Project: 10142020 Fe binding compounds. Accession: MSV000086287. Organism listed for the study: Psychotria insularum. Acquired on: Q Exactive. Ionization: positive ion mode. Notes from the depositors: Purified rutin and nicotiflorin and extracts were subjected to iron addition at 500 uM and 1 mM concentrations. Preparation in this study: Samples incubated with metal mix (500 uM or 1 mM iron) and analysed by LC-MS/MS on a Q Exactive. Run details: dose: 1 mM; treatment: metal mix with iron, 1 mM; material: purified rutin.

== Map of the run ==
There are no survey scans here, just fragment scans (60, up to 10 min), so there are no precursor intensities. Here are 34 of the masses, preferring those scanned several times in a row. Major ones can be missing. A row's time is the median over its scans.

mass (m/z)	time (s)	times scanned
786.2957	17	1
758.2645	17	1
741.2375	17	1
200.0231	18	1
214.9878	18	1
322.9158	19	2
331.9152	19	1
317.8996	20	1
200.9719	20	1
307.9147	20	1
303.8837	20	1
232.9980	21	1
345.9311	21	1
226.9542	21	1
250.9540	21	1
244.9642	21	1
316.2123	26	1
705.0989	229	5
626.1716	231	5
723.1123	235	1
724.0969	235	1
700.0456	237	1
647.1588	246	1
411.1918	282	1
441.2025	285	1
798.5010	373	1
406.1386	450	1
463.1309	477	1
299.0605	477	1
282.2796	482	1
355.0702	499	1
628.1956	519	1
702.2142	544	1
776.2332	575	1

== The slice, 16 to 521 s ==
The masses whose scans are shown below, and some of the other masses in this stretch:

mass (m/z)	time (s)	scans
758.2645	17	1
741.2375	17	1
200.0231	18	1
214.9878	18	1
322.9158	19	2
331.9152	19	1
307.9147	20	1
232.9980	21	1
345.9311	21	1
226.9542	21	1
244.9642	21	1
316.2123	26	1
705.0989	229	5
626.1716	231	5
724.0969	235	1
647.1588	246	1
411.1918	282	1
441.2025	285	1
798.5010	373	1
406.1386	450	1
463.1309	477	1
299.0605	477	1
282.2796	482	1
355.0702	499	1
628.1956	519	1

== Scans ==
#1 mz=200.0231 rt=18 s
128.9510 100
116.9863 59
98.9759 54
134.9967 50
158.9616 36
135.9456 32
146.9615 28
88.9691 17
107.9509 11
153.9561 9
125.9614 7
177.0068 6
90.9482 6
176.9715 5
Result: Reads as inorganic or metal-containing ion.

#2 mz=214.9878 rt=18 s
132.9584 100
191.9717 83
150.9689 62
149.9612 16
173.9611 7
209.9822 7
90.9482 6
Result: Reads as inorganic or metal-containing ion.

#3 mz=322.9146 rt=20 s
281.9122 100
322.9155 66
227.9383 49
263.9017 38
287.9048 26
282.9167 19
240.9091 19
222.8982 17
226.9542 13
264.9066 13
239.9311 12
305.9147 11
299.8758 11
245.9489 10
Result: Reads as inorganic or metal-containing ion.

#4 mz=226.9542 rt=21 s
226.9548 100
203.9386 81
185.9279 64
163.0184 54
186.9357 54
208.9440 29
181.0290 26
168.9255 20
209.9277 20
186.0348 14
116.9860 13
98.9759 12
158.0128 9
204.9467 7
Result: Reads as salt cluster ion.

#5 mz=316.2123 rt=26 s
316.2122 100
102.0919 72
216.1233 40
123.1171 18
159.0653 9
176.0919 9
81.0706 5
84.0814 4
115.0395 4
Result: Tentatively COC(=O)CCC(=O)OCCN1C(C)(C)CC(O)CC1(C)C or a related isomer (C16H29NO5, [M+H]+). Likely class: Fatty Acyls.
Peak formulas, by exact mass:
- 316.2122 = precursor
- 216.1233 = C10H18NO4+
- 176.0919 = C7H14NO4+
- 159.0653 = C7H11O4+
- 123.1171 = C9H15+
- 115.0395 = C5H7O3+
- 102.0919 = C5H12NO+
- 84.0814 = C5H10N+
- 81.0706 = C6H9+
Ranked candidates for C16H29NO5 [M+H]+:
- COC(=O)CCC(=O)OCCN1C(C)(C)CC(O)CC1(C)C 37%
- C=C(CC(=O)OC)OOCCN1C(C)(C)CC(O)CC1(C)C 7%
- COC(=O)CCC(=O)OCCN1C(C)(C)CCC(O)C1(C)C 5%
- not listed 51%

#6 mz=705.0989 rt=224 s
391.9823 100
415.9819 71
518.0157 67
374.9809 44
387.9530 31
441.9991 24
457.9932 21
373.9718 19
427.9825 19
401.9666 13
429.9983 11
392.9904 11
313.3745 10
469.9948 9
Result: Tentative formulas, best first: C17H30N4O24P+, score 0.12. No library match.

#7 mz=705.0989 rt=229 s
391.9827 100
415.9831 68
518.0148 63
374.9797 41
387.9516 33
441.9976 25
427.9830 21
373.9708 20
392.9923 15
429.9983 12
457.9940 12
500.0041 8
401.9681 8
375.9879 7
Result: Tentative formulas, best first: C17H30N4O24P+, score 0.18. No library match.

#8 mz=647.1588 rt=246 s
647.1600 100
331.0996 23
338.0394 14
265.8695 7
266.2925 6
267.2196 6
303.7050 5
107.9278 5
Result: Likely formula C28H32O16 ([M+Na]+, ion C28H32NaO16+). Likely class: Flavonoids.
Ranked candidates for C28H32O16 [M+Na]+:
- COc1cc(-c2oc3cc(O)cc(O)c3c(=O)c2OCC2OC(OC3OC(C)C(O)C(O)C3O)C(O)C(O)C2O)ccc1O 22%
- Isorhamnetin 3-O-neohesperidoside, COc1cc(-c2oc3cc(O)cc(O)c3c(=O)c2OC2OC(CO)C(O)C(O)C2OC2OC(C)C(O)C(O)C2O)ccc1O 17%
- isorhamnetin-3-O-rutinoside, COc1cc(-c2oc3cc(O)cc(O)c3c(=O)c2OC2OC(COC3OC(C)C(O)C(O)C3O)C(O)C(O)C2O)ccc1O 13%
- COc1cc(-c2oc3cc(OC4OC(COC5OC(C)C(O)C(O)C5O)C(O)C(O)C4O)cc(O)c3c(=O)c2O)ccc1O 6%
- Tamarixetin 3-robinobioside, COc1ccc(-c2oc3cc(O)cc(O)c3c(=O)c2OC2OC(COC3OC(C)C(O)C(O)C3O)C(O)C(O)C2O)cc1O 3%
- not listed 39%

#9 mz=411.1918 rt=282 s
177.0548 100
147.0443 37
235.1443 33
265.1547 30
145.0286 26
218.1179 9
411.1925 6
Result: Likely COc1cc(C=CC(=O)NCCCCNC(=O)C=Cc2ccc(O)cc2)ccc1O (C23H26N2O5, [M+H]+). Likely class: Cinnamic acids and derivatives.
Peak formulas, by exact mass:
- 411.1925 = precursor
- 265.1547 = C14H21N2O3+
- 235.1443 = C13H19N2O2+
- 218.1179 = C13H16NO2+
- 177.0548 = C10H9O3+ feruloyl acylium
- 147.0443 = C9H7O2+ coumaroyl acylium
- 145.0286 = C9H5O2+
Ranked candidates for C23H26N2O5 [M+H]+:
- COc1cc(C=CC(=O)NCCCCNC(=O)C=Cc2ccc(O)cc2)ccc1O 73%
- Coumaroyl feruloylputrescine, COc1cc(C=CC(=O)N(CCCCN)C(=O)C=Cc2ccc(O)cc2)ccc1O 4%
- not listed 23%

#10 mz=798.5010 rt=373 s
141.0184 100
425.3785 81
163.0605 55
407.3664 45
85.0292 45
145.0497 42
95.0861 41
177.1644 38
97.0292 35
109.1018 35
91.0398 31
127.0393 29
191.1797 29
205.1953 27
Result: Likely formula C42H68O13 ([M+NH4]+, ion C42H72NO13+). Likely class: Prenol lipids.
Peak formulas, by exact mass:
- 425.3785 = C30H49O+
- 205.1953 = C15H25+
- 191.1797 = C14H23+
- 177.1644 = C13H21+
- 163.0605 = C6H11O5+
- 145.0497 = C6H9O4+
- 141.0184 = C6H5O4+
- 127.0393 = C6H7O3+
- 109.1018 = C8H13+
- 97.0292 = C5H5O2+
- 95.0861 = C7H11+
- 91.0398 = C3H7O3+
- 85.0292 = C4H5O2+
Ranked candidates for C42H68O13 [M+NH4]+:
- Azukisaponin I, CC1(C)CC(O)C2(C)CCC3(C)C(=CCC4C5(C)CCC(OC6OC(C(=O)O)C(O)C(O)C6OC6OC(CO)C(O)C(O)C6O)C(C)(C)C5CCC43C)C2C1 20%
- CC1(C)CCC2(C)C(O)CC3(C)C(=CCC4C5(C)CCC(OC6OC(C(=O)O)C(O)C(O)C6OC6OC(CO)C(O)C(O)C6O)C(C)(C)C5CCC43C)C2C1 5%
- CC1(C)CCC2(CO)CCC3(C)C(=CCC4C5(C)CCC(OC6OC(C(=O)O)C(O)C(OC7OC(CO)C(O)C(O)C7O)C6O)C(C)(C)C5CCC43C)C2C1 (in silico) 3%
- not listed 72%

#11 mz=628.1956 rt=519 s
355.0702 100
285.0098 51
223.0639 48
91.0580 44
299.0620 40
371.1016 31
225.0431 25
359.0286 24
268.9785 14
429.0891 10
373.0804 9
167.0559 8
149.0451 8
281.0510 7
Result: Reads as siloxane background ion.

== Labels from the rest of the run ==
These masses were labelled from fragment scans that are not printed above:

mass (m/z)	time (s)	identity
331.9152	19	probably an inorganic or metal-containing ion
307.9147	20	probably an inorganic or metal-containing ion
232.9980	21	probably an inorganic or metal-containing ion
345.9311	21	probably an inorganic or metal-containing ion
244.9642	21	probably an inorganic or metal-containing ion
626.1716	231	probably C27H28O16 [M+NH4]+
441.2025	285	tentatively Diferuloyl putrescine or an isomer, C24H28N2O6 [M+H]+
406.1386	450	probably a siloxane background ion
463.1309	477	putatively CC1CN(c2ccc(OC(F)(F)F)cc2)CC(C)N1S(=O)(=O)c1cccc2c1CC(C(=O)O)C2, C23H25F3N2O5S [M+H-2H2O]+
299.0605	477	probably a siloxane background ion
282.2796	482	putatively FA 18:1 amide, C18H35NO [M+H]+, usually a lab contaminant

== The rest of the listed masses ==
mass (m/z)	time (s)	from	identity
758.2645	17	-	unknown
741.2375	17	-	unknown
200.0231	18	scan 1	probably an inorganic or metal-containing ion
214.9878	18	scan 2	probably an inorganic or metal-containing ion
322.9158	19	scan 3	probably an inorganic or metal-containing ion
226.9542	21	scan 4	probably a salt cluster ion
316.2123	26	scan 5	tentatively COC(=O)CCC(=O)OCCN1C(C)(C)CC(O)CC1(C)C or an isomer, C16H29NO5 [M+H]+, usually a lab contaminant
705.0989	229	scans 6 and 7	unknown
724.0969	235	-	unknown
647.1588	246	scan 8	probably C28H32O16 [M+Na]+
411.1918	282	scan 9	likely COc1cc(C=CC(=O)NCCCCNC(=O)C=Cc2ccc(O)cc2)ccc1O, C23H26N2O5 [M+H]+
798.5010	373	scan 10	probably C42H68O13 [M+NH4]+
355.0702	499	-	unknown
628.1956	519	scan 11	probably a siloxane background ion